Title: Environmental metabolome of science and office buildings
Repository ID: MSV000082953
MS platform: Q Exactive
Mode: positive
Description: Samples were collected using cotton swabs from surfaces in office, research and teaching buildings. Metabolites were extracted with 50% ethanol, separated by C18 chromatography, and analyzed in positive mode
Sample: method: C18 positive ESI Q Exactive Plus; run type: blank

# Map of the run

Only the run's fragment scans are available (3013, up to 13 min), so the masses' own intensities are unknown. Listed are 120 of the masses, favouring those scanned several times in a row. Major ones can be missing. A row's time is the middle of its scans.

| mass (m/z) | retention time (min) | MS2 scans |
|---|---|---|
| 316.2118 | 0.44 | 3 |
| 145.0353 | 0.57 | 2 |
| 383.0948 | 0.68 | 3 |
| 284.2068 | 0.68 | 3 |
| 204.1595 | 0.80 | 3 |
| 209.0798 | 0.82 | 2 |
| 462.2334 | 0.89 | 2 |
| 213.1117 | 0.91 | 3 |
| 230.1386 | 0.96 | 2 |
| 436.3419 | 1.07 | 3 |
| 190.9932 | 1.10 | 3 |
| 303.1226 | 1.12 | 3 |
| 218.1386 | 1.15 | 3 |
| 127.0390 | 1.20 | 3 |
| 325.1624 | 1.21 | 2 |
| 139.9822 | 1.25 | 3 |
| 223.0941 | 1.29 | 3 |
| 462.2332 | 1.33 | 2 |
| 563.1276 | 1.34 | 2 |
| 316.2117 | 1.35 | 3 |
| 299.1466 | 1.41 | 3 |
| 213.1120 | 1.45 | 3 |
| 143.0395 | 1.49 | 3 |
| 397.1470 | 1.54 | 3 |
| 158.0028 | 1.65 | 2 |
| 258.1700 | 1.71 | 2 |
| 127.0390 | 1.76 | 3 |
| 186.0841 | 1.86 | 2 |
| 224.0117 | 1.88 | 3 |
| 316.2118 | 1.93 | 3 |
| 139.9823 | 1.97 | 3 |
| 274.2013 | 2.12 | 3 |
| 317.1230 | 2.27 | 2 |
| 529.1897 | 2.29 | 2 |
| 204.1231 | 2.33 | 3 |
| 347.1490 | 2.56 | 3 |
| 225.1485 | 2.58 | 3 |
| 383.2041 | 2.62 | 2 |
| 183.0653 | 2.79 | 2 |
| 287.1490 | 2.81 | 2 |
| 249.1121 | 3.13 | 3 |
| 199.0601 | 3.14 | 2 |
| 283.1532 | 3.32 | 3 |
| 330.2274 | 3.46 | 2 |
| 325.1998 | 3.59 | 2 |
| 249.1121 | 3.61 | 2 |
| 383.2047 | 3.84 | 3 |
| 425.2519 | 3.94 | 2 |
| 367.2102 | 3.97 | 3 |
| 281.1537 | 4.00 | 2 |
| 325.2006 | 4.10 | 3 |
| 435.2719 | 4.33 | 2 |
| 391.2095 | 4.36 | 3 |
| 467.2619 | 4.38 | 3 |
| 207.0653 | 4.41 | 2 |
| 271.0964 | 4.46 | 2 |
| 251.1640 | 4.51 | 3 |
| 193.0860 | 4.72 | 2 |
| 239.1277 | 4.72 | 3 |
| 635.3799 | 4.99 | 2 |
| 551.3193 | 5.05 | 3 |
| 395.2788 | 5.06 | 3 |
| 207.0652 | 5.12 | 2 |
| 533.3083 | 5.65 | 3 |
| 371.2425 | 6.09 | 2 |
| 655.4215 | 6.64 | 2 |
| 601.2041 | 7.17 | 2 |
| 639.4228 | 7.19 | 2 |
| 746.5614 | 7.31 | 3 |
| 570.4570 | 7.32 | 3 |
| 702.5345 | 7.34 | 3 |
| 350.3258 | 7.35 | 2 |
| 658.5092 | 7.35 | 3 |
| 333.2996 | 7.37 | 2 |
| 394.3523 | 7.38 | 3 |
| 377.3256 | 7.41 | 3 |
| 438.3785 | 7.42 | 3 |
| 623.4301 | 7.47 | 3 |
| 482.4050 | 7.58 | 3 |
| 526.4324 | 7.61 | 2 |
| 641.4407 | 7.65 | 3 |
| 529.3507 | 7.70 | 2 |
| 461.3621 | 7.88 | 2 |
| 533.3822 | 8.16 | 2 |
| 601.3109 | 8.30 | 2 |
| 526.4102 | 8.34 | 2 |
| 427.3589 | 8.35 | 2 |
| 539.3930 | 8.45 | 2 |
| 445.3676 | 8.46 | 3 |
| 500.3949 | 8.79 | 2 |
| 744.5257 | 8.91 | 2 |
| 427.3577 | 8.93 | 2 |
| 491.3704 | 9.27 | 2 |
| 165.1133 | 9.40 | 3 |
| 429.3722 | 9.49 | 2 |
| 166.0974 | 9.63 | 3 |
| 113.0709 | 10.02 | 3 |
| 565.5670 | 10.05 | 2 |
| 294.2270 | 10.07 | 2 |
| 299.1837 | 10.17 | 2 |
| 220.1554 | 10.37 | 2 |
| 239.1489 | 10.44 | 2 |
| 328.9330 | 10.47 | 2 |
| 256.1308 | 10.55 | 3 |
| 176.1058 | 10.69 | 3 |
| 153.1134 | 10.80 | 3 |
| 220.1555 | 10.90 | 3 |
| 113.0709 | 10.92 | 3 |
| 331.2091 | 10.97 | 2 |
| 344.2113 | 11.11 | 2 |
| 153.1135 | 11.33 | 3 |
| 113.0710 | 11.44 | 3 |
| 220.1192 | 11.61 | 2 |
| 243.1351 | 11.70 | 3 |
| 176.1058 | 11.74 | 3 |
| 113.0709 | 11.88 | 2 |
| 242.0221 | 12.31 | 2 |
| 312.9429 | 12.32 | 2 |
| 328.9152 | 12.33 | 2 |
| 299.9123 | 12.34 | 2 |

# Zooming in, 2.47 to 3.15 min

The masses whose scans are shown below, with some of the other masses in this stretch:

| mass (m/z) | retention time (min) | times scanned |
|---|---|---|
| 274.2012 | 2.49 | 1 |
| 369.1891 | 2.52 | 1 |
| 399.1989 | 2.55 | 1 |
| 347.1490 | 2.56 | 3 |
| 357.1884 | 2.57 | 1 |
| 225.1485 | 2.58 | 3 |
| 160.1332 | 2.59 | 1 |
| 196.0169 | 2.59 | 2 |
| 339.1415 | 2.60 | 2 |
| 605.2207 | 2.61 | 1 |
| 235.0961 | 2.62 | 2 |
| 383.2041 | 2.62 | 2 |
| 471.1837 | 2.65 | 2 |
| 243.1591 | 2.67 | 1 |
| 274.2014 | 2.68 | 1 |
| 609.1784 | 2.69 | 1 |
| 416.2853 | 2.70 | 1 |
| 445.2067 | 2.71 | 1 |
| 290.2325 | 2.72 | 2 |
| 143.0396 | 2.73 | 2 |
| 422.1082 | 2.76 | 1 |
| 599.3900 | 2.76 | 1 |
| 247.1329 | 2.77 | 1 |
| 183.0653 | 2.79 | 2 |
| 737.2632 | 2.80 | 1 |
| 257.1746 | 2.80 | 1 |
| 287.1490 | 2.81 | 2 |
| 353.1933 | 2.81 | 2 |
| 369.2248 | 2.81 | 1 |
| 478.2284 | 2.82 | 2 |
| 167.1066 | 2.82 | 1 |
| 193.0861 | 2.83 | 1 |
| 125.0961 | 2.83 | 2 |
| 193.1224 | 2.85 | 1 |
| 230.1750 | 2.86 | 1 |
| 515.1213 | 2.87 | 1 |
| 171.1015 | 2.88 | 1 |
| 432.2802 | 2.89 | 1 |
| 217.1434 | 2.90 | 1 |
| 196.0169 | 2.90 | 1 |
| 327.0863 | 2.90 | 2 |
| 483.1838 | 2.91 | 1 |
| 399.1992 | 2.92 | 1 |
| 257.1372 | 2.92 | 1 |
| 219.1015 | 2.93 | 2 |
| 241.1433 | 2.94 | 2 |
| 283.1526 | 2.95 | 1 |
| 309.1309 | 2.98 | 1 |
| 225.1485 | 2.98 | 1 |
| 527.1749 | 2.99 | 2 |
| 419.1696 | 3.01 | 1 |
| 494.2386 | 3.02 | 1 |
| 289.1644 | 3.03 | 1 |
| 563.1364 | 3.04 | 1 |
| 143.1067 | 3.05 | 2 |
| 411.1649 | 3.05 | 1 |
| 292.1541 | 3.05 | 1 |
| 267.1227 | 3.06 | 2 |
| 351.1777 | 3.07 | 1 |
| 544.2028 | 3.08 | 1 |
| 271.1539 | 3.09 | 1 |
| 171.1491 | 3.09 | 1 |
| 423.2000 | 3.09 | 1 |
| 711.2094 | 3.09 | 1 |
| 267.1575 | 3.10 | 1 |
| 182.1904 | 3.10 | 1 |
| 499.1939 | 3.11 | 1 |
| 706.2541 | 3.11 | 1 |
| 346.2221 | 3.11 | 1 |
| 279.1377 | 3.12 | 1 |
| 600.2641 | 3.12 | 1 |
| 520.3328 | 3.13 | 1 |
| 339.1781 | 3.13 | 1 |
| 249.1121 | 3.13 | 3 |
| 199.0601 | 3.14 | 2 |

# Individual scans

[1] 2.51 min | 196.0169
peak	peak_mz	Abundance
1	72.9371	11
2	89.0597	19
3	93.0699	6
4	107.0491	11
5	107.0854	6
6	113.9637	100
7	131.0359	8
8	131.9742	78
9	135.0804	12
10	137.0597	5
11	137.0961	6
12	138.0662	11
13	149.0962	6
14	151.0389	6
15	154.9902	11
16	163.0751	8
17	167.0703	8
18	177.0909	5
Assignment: Reads as iron adduct ion (FeC6H10N3O+).

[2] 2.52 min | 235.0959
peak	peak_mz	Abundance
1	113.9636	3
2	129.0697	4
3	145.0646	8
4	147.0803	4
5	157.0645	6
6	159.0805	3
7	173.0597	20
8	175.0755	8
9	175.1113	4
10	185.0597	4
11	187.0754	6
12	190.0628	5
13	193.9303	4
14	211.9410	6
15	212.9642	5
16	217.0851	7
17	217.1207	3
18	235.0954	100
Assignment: Best ion formula, uncertain: C13H15O4+. This scan alone may not settle the call.
Peak assignments:
129.0697 C10H9+ loss of C3H6O4
145.0646 C10H9O+ loss of C3H6O3
147.0803 C10H11O+ loss of C3H4O3
157.0645 C11H9O+ loss of C2H6O3
159.0805 C11H11O+ loss of C2H4O3
173.0597 C11H9O2+ loss of C2H6O2
175.0755 C11H11O2+ loss of C2H4O2
185.0597 C12H9O2+
187.0754 C12H11O2+ loss of CH4O2
190.0628 C11H10O3+•
217.0851 C13H13O3+ loss of H2O
235.0954 C13H15O4+ (precursor)

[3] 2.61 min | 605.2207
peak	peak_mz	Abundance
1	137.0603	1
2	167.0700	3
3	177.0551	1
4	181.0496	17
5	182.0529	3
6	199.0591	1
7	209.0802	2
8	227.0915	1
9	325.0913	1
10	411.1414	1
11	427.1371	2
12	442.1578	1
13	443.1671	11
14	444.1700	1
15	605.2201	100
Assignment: Ion C28H38NaO13+, likely [M+Na]+ of C28H38O13; structure open. This scan alone may not settle the call.
Candidates for C28H38O13 [M+Na]+, with the chance of each:
COc1cc(C2c3cc(OC)c(OC4OC(CO)C(O)C(O)C4O)c(OC)c3CC(CO)C2CO)cc(OC)c1O (11%)
COc1cc(C2CC(CO)C(Cc3cc(OC)c(OC4OC(CO)C(O)C(O)C4O)c(OC)c3)O2)cc(OC)c1O (3%)
Tortoside B (Manglieside E), COc1cc(C2OCC(Cc3cc(OC)c(OC4OC(CO)C(O)C(O)C4O)c(OC)c3)C2CO)cc(OC)c1O (3%)
other (83%)
Peak assignments:
137.0603 C8H9O2+
167.0700 C9H11O3+
177.0551 C10H9O3+
181.0496 C9H9O4+
199.0591 C9H11O5+
209.0802 C11H13O4+
227.0915 C11H15O5+
325.0913 C15H17O8+
411.1414 C21H24NaO7+ loss of C7H14O6
427.1371 C21H24NaO8+ loss of C7H14O5
443.1671 C22H28NaO8+ loss of C6H10O5
605.2201 C28H38NaO13+ (precursor)

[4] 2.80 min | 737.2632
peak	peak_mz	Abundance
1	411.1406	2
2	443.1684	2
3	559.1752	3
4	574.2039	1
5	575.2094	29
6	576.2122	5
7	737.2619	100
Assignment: Ion C33H46NaO17+, likely [M+Na]+ of C33H46O17; structure open. Likely class: Lignan glycosides.
Peak assignments:
411.1406 C21H24NaO7+
575.2094 C27H36NaO12+ loss of C6H10O5
737.2619 C33H46NaO17+ (precursor)

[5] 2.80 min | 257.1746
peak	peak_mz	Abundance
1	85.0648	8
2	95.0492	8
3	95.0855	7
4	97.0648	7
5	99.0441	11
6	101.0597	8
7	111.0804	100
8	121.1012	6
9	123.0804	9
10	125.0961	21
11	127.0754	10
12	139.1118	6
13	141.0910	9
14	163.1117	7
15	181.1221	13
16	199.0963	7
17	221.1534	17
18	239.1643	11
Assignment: Ion formula C14H25O4+; adduct and structure open.
Peak assignments:
85.0648 C5H9O+ loss of C9H16O3
95.0492 C6H7O+ loss of C8H18O3
95.0855 C7H11+ loss of C7H14O4
97.0648 C6H9O+ loss of C8H16O3
99.0441 C5H7O2+ loss of C9H18O2
101.0597 C5H9O2+ loss of C9H16O2
111.0804 C7H11O+ loss of C7H14O3
123.0804 C8H11O+ loss of C6H14O3
127.0754 C7H11O2+ loss of C7H14O2
139.1118 C9H15O+ loss of C5H10O3
141.0910 C8H13O2+ loss of C6H12O2
163.1117 C11H15O+
181.1221 C11H17O2+ loss of C3H8O2
199.0963 C10H15O4+ loss of C4H10
221.1534 C14H21O2+ loss of 2 H2O
239.1643 C14H23O3+ loss of H2O

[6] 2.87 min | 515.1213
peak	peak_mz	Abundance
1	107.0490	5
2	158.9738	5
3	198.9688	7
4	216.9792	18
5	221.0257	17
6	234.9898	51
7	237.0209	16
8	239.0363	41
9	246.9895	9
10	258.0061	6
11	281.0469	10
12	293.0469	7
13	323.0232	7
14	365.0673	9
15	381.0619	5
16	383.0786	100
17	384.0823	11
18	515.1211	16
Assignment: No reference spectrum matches. Formula: undetermined. Precursor loses C5H8O4 to 383.0786. Small ions: 107.0490 C7H7O+.

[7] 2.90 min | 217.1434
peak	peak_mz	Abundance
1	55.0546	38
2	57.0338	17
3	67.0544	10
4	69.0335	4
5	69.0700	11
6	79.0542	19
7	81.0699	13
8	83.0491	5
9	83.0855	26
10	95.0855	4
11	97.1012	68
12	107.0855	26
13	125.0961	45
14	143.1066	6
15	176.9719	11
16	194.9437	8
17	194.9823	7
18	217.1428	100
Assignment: Tentatively the lipid MG 8:0;O (C11H22O5, [M+H-H2O]+).
Peak assignments:
55.0546 C4H7+ loss of C7H14O4
57.0338 C3H5O+ loss of C8H16O3
67.0544 C5H7+ loss of C6H14O4
69.0335 C4H5O+ loss of C7H16O3
69.0700 C5H9+ loss of C6H12O4
79.0542 C6H7+
81.0699 C6H9+ loss of C5H12O4
83.0491 C5H7O+ loss of C6H14O3
83.0855 C6H11+ loss of C5H10O4
95.0855 C7H11+ loss of C4H10O4
97.1012 C7H13+ loss of C4H8O4
107.0855 C8H11+
143.1066 C8H15O2+ loss of C3H6O2
217.1428 C11H21O4+ (precursor)

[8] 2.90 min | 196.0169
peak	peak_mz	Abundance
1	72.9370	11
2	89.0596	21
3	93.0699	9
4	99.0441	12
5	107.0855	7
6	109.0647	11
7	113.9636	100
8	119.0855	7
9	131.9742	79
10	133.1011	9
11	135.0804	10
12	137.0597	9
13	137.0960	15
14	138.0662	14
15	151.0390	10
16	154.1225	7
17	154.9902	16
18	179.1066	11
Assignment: Reads as iron adduct ion (FeC6H10N3O+).

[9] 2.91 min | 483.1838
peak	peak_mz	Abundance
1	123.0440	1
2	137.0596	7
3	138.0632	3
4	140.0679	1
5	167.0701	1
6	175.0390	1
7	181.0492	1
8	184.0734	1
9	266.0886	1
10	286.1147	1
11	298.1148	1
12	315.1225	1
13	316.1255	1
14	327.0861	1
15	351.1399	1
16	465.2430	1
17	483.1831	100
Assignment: Ion C21H32NaO11+, likely [M+Na]+ of C21H32O11; structure open. This scan alone may not settle the call.
Peak assignments:
123.0440 C7H7O2+
137.0596 C8H9O2+
167.0701 C9H11O3+
175.0390 C10H7O3+
181.0492 C9H9O4+
315.1225 C18H19O5+
327.0861 C18H15O6+
483.1831 C21H32NaO11+ (precursor)

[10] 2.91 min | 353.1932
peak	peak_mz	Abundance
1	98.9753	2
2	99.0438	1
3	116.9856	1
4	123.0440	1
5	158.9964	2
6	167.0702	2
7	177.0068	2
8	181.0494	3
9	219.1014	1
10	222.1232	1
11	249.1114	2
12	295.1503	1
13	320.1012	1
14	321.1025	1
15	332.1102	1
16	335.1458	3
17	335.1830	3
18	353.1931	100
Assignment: Ion C17H30NaO6+, likely [M+Na]+ of C17H30O6; structure open.

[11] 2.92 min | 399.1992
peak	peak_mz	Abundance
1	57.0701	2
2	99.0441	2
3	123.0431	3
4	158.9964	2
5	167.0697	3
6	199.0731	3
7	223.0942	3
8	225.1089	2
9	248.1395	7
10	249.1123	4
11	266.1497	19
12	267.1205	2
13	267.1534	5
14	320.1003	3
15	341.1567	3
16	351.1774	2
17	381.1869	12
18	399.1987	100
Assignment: Best ion formula, uncertain: C18H32NaO8+.
Peak assignments:
57.0701 C4H9+
99.0441 C5H7O2+
123.0431 C7H7O2+
167.0697 C9H11O3+
223.0942 C10H16NaO4+ loss of C8H16O4
225.1089 C10H18NaO4+ loss of C8H14O4
267.1205 C12H20NaO5+ loss of C6H12O3
341.1567 C15H26NaO7+ loss of C3H6O
351.1774 C17H28NaO6+ loss of CH4O2
381.1869 C18H30NaO7+ loss of H2O
399.1987 C18H32NaO8+ (precursor)

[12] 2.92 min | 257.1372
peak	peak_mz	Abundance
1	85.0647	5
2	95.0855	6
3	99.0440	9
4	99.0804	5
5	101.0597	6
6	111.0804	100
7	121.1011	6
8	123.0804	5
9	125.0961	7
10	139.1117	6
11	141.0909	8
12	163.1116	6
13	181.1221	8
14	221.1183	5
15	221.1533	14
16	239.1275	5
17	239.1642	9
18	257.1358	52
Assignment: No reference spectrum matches. Formula: undetermined. Precursor loses C6H10O4 to 111.0804. Small ions: 163.1116 C11H15O+, 141.0909 C8H13O2+, 139.1117 C9H15O+, 111.0804 C7H11O+, 101.0597 C5H9O2+, 99.0804 C6H11O+, 99.0440 C5H7O2+, 95.0855 C7H11+, 85.0647 C5H9O+.

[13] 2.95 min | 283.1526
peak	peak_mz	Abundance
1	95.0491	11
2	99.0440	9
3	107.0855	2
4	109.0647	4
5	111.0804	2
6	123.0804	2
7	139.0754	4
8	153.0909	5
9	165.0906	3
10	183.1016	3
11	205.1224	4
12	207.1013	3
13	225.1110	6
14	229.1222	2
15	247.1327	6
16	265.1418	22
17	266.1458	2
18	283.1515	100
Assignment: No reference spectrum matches. Formula: undetermined. Precursor loses H2O to 265.1418, 2 H2O to 247.1327. Small ions: 139.0754 C8H11O2+, 123.0804 C8H11O+, 111.0804 C7H11O+, 109.0647 C7H9O+, 107.0855 C8H11+, 99.0440 C5H7O2+, 95.0491 C6H7O+.

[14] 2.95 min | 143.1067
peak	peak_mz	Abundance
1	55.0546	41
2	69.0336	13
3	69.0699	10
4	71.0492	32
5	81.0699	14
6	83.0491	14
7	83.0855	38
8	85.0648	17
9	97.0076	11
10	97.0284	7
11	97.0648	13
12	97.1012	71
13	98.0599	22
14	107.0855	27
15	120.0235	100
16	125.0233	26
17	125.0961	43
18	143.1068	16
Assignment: Ion C8H15O2+, likely [M+H]+ of C8H14O2; structure open.
Candidates for C8H14O2 [M+H]+, with the chance of each:
CCCC1CCCC(=O)O1 (6%)
gamma-Octanolactone, CCCCC1CCC(=O)O1 (4%)
other (90%)
Peak assignments:
55.0546 C4H7+ loss of C4H8O2
69.0336 C4H5O+ loss of C4H10O
69.0699 C5H9+ loss of C3H6O2
71.0492 C4H7O+ loss of C4H8O
81.0699 C6H9+ loss of C2H6O2
83.0491 C5H7O+ loss of C3H8O
83.0855 C6H11+ loss of C2H4O2
85.0648 C5H9O+ loss of C3H6O
97.0648 C6H9O+ loss of C2H6O
97.1012 C7H13+ loss of CH2O2
107.0855 C8H11+ loss of 2 H2O
143.1068 C8H15O2+ (precursor)

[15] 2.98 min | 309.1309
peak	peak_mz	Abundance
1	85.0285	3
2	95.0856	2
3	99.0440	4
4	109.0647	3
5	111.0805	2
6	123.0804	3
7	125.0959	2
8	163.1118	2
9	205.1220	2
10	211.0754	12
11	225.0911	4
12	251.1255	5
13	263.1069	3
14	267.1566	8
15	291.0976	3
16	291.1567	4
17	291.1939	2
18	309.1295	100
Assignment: Ion C14H22NaO6+, likely [M+Na]+ of C14H22O6; structure open. Likely class: Benzene and substituted derivatives. This scan alone may not settle the call.
Candidates for C14H22O6 [M+Na]+, with the chance of each:
COc1cc(CCCO)cc(OC)c1OC(CO)CO (46%)
other (54%)
Peak assignments:
85.0285 C4H5O2+
95.0856 C7H11+
99.0440 C5H7O2+
109.0647 C7H9O+
111.0805 C7H11O+ loss of C7H11NaO5
123.0804 C8H11O+ loss of C6H11NaO5
163.1118 C11H15O+ loss of C3H7NaO5
205.1220 C13H17O2+
251.1255 C12H20NaO4+ loss of C2H2O2
309.1295 C14H22NaO6+ (precursor)

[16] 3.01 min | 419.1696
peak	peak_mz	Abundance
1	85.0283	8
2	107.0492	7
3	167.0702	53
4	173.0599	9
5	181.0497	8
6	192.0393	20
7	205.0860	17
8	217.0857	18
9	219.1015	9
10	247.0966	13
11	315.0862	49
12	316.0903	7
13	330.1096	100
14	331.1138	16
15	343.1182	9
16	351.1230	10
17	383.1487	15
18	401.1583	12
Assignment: Likely syringaresinol, COc1cc(C2OCC3C(c4cc(OC)c(O)c(OC)c4)OCC23)cc(OC)c1O or a close isomer (C22H26O8, [M+H]+).
Candidates for C22H26O8 [M+H]+, with the chance of each:
syringaresinol, COc1cc(C2OCC3C(c4cc(OC)c(O)c(OC)c4)OCC23)cc(OC)c1O (42%)
other (58%)
Peak assignments:
85.0283 C4H5O2+
107.0492 C7H7O+
167.0702 C9H11O3+
173.0599 C11H9O2+
181.0497 C9H9O4+
205.0860 C12H13O3+
217.0857 C13H13O3+
219.1015 C13H15O3+
247.0966 C14H15O4+ loss of C8H12O4
315.0862 C17H15O6+ loss of C5H12O2
330.1096 C18H18O6+•
343.1182 C19H19O6+ loss of C3H8O2
351.1230 C21H19O5+
383.1487 C22H23O6+ loss of 2 H2O
401.1583 C22H25O7+ loss of H2O

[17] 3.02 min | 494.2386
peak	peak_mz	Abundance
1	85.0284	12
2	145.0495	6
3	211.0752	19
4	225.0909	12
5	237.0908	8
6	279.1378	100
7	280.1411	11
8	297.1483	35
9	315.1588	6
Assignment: Ion C25H36NO9+, likely [M+NH4]+ of C25H32O9; structure open. Much of the strong signal is not assigned to this ion.

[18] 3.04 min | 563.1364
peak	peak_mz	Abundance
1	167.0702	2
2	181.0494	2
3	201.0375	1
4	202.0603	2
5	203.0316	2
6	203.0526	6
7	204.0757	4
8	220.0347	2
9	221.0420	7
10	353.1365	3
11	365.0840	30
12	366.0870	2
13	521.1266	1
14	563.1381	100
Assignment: [M+Na]+ of C24H28O14; a weak lead is COc1cc(C(=O)OCC2OC(Oc3c(OC)cc(C(=O)O)cc3OC)C(O)C(O)C2O)cc(OC)c1O or something close to it. Likely class: Tannins.
Peak assignments:
167.0702 C9H11O3+
181.0494 C9H9O4+
201.0375 C6H10NaO6+
203.0316 C9H8NaO4+
203.0526 C6H12NaO6+
204.0757 C10H13NaO3+•
221.0420 C9H10NaO5+
353.1365 C19H22NaO5+
365.0840 C15H18NaO9+ loss of C9H10O5
521.1266 C22H26NaO13+ loss of C2H2O
563.1381 C24H28NaO14+ (precursor)

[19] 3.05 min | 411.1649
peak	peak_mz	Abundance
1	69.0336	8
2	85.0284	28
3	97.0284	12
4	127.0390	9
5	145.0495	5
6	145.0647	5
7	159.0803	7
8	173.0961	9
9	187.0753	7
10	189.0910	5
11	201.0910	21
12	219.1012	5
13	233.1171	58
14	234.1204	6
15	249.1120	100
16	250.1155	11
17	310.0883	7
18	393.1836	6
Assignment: Ion formula C20H27O9+; adduct and structure open.
Peak assignments:
69.0336 C4H5O+
85.0284 C4H5O2+
97.0284 C5H5O2+
127.0390 C6H7O3+
145.0495 C6H9O4+
145.0647 C10H9O+
159.0803 C11H11O+
173.0961 C12H13O+
187.0753 C12H11O2+
189.0910 C12H13O2+
201.0910 C13H13O2+
219.1012 C13H15O3+ loss of C7H12O6
233.1171 C14H17O3+ loss of C6H10O6
249.1120 C14H17O4+ loss of C6H10O5

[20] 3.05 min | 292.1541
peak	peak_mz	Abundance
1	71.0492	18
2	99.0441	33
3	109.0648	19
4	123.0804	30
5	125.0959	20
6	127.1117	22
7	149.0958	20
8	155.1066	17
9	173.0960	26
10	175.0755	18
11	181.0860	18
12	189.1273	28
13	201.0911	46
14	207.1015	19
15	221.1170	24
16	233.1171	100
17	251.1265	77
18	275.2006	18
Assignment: Best ion formula, uncertain: C16H22NO4+.
Peak assignments:
71.0492 C4H7O+
99.0441 C5H7O2+ loss of C11H15NO2
109.0648 C7H9O+ loss of C9H13NO3
123.0804 C8H11O+ loss of C8H11NO3
127.1117 C8H15O+ loss of C8H7NO3
149.0958 C10H13O+ loss of C6H9NO3
155.1066 C9H15O2+ loss of C7H7NO2
173.0960 C12H13O+ loss of C4H9NO3
175.0755 C11H11O2+ loss of C5H11NO2
181.0860 C10H13O3+ loss of C6H9NO
189.1273 C13H17O+ loss of C3H5NO3
201.0911 C13H13O2+ loss of C3H9NO2
207.1015 C12H15O3+ loss of C4H7NO
221.1170 C13H17O3+ loss of C3H5NO
233.1171 C14H17O3+ loss of C2H5NO

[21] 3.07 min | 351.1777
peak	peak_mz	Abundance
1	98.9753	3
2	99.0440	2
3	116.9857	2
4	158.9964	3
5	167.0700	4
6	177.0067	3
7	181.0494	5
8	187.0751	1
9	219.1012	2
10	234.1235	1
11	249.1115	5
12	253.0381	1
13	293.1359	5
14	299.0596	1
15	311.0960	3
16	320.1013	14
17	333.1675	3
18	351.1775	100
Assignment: Ion C17H28NaO6+, likely [M+Na]+ of C17H28O6; structure open.

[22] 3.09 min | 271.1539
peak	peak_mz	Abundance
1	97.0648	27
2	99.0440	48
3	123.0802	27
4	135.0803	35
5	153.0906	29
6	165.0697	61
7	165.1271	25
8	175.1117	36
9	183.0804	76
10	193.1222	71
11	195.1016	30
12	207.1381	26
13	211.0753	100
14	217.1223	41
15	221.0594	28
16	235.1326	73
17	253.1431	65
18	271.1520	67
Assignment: Ion C14H23O5+, likely [M+H]+ of C14H22O5; structure open. This scan alone may not settle the call.
Peak assignments:
97.0648 C6H9O+ loss of C8H14O4
99.0440 C5H7O2+ loss of C9H16O3
123.0802 C8H11O+ loss of C6H12O4
135.0803 C9H11O+ loss of C5H12O4
153.0906 C9H13O2+ loss of C5H10O3
165.1271 C11H17O+ loss of C3H6O4
175.1117 C12H15O+
183.0804 C13H11O+
193.1222 C12H17O2+ loss of C2H6O3
195.1016 C11H15O3+ loss of C3H8O2
207.1381 C13H19O2+ loss of CH2O2 + H2O
217.1223 C14H17O2+ loss of 3 H2O
235.1326 C14H19O3+ loss of 2 H2O
253.1431 C14H21O4+ loss of H2O
271.1520 C14H23O5+ (precursor)

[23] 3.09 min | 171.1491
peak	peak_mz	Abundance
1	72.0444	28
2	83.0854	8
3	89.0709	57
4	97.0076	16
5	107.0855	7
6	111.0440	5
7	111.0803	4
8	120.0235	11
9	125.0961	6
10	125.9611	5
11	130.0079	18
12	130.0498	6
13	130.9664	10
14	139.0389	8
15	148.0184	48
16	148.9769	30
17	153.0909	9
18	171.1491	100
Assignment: Best ion formula, uncertain: C9H19N2O+. This scan alone may not settle the call.

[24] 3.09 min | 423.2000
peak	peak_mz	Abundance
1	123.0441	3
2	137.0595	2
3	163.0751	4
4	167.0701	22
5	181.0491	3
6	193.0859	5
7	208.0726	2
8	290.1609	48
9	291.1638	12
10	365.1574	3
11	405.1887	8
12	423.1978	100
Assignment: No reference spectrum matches. Ranked ion formulas (unconfirmed): C21H28N4NaO4+ 0.13. Precursor loses H2O to 405.1887. Small ions: 123.0441 C7H7O2+.

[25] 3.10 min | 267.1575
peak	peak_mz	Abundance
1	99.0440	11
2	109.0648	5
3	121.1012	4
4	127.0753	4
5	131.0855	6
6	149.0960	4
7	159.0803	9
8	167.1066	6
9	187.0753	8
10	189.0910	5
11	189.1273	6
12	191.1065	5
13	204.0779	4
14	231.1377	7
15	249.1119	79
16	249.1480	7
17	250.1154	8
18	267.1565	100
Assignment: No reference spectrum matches. Formula: undetermined. Small ions: 149.0960 C10H13O+, 131.0855 C10H11+, 127.0753 C7H11O2+, 109.0648 C7H9O+, 99.0440 C5H7O2+.

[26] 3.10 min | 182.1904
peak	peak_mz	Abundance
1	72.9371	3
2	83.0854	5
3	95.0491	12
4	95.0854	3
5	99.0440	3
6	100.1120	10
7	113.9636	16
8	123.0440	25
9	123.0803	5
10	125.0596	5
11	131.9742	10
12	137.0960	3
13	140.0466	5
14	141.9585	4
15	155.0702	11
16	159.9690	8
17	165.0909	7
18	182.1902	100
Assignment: Best ion formula, uncertain: C12H24N+.

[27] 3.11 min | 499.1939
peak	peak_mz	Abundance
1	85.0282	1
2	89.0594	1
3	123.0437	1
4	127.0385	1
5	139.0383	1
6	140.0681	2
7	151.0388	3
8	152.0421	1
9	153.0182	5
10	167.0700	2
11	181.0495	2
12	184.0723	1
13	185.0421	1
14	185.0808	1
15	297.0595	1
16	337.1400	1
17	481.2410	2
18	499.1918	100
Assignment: Appears at about the same time as scan 17, and together they fit one molecule, C25H32O9, as [M+NH4]+ there and [M+Na]+ here. That would make the ion C25H32NaO9+.
Peak assignments:
85.0282 C4H5O2+
89.0594 C4H9O2+
123.0437 C7H7O2+
127.0385 C6H7O3+
139.0383 C7H7O3+
151.0388 C8H7O3+
153.0182 C7H5O4+
167.0700 C9H11O3+
181.0495 C9H9O4+
185.0421 C6H10NaO5+
185.0808 C9H13O4+
297.0595 C13H13O8+
337.1400 C19H22NaO4+ loss of C6H10O5
499.1918 C25H32NaO9+ (precursor)

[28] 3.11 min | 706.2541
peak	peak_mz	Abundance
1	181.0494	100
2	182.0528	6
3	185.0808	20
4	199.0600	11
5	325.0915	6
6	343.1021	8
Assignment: Ion C30H44NO18+, likely [M+NH4]+ of C30H40O18; structure open. Likely class: Tannins.
Peak assignments:
181.0494 C9H9O4+
185.0808 C9H13O4+
199.0600 C9H11O5+
325.0915 C15H17O8+
343.1021 C15H19O9+

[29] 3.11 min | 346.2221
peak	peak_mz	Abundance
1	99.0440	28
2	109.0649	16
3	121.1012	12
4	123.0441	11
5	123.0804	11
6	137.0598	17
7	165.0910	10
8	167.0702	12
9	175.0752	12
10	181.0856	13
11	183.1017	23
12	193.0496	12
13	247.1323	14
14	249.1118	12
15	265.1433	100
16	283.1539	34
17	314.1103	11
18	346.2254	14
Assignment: Elutes with scan 21, and the two masses fit one molecule, C17H28O6, as [M+Na]+ there and [M+NH4]+ here. The ion is then C17H32NO6+.
Peak assignments:
99.0440 C5H7O2+
109.0649 C7H9O+
123.0441 C7H7O2+
123.0804 C8H11O+
137.0598 C8H9O2+
165.0910 C10H13O2+
167.0702 C9H11O3+
175.0752 C11H11O2+
181.0856 C10H13O3+
183.1017 C10H15O3+ loss of C7H17NO3
247.1323 C15H19O3+
265.1433 C15H21O4+
283.1539 C15H23O5+
346.2254 C17H32NO6+ (precursor)

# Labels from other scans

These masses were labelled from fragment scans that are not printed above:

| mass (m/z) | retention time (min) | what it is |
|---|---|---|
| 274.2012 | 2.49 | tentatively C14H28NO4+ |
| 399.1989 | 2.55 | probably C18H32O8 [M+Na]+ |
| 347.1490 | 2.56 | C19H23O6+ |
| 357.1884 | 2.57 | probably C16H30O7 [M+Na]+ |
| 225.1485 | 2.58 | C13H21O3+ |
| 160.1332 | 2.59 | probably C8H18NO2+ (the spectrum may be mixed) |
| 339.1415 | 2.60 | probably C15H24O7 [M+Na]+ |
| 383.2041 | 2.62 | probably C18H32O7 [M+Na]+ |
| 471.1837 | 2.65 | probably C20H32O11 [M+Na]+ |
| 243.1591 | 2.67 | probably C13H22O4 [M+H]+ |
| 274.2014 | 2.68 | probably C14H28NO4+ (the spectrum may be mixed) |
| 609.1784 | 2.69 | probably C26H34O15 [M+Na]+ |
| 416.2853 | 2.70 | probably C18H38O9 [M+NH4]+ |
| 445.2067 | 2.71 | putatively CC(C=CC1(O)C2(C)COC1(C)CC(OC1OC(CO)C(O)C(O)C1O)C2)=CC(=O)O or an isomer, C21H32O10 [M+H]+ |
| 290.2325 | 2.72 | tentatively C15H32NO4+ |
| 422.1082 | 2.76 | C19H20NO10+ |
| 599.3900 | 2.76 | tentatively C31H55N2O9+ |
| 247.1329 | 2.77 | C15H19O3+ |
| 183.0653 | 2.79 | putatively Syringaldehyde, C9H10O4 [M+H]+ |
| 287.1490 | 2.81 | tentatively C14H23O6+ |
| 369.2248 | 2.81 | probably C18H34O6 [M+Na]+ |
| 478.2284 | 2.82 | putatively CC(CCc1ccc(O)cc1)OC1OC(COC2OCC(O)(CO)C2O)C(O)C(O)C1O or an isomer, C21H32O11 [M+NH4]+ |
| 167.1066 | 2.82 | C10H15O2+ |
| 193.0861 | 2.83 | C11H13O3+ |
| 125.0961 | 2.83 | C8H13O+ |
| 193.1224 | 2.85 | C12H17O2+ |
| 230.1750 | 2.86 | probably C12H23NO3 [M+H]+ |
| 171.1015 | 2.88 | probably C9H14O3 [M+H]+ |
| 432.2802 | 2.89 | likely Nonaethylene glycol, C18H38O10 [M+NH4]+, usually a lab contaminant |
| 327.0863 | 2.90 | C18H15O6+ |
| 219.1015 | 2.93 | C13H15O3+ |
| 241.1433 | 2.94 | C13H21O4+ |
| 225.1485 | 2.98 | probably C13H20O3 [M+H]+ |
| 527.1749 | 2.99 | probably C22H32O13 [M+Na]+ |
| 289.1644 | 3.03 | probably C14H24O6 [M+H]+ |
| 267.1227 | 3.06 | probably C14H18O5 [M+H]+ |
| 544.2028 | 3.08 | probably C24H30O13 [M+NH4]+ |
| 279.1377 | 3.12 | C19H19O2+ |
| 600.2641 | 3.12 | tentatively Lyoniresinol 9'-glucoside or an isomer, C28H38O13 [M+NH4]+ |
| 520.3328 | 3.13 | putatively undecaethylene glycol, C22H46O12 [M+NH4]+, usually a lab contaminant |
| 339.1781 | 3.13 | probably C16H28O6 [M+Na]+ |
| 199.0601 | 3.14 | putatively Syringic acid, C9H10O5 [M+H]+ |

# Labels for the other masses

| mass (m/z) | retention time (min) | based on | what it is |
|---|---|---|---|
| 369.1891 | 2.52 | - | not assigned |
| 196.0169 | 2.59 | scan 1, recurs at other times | probably an iron adduct ion (perhaps background, or a peak's tail) |
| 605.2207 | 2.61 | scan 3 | probably C28H38O13 [M+Na]+ |
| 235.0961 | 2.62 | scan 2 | tentatively C13H15O4+ |
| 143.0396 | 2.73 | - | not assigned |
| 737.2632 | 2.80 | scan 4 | probably C33H46O17 [M+Na]+ |
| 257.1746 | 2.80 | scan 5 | C14H25O4+ |
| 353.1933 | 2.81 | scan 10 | probably C17H30O6 [M+Na]+ |
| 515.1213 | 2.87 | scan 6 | not assigned |
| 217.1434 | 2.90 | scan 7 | tentatively MG 8:0;O, C11H22O5 [M+H-H2O]+ |
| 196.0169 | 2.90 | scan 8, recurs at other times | probably an iron adduct ion (perhaps background, or a peak's tail) |
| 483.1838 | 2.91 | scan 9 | probably C21H32O11 [M+Na]+ |
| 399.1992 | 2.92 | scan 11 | tentatively C18H32NaO8+ |
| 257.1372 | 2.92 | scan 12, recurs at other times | not assigned (perhaps background, or a peak's tail) |
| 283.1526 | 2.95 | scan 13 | not assigned |
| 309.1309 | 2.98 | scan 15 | probably C14H22O6 [M+Na]+ |
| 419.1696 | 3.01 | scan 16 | likely syringaresinol or an isomer, C22H26O8 [M+H]+ |
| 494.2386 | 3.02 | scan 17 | probably C25H32O9 [M+NH4]+ (the spectrum may be mixed) |
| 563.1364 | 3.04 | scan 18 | tentatively COc1cc(C(=O)OCC2OC(Oc3c(OC)cc(C(=O)O)cc3OC)C(O)C(O)C2O)cc(OC)c1O or an isomer, C24H28O14 [M+Na]+ |
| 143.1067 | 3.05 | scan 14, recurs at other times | probably C8H14O2 [M+H]+ (perhaps background, or a peak's tail) |
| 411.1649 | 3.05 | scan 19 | C20H27O9+ |
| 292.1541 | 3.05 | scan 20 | tentatively C16H22NO4+ |
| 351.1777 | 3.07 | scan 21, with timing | probably [M+Na]+ of the molecule that gives 346.2221 (C17H28O6) |
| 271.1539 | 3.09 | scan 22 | probably C14H22O5 [M+H]+ |
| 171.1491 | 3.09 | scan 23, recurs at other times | tentatively C9H19N2O+ (perhaps background, or a peak's tail) |
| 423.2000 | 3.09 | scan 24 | not assigned |
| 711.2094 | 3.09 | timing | probably [M+Na]+ of the molecule that gives 706.2541 (C30H40O18) |
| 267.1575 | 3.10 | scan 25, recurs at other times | not assigned (perhaps background, or a peak's tail) |
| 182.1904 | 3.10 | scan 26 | tentatively C12H24N+ |
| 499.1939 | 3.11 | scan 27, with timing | probably [M+Na]+ of the molecule that gives 494.2386 (C25H32O9) |
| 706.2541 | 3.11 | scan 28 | probably C30H40O18 [M+NH4]+ |
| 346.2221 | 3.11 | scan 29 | probably C17H28O6 [M+NH4]+ |
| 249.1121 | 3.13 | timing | probably [M+H-H2O]+ of the molecule that gives 267.1227 (C14H18O5) |

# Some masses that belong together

- At 3.02 min, 2 masses probably come from one molecule, C25H32O9: 494.2386 [M+NH4]+ and 499.1939 [M+Na]+.
- At 3.06 min, 2 masses probably come from one molecule, C14H18O5: 267.1227 [M+H]+ and 249.1121 [M+H-H2O]+.
- At 3.11 min, 2 masses probably come from one molecule, C30H40O18: 706.2541 [M+NH4]+ and 711.2094 [M+Na]+.
- At 3.11 min, 2 masses probably come from one molecule, C17H28O6: 346.2221 [M+NH4]+ and 351.1777 [M+Na]+.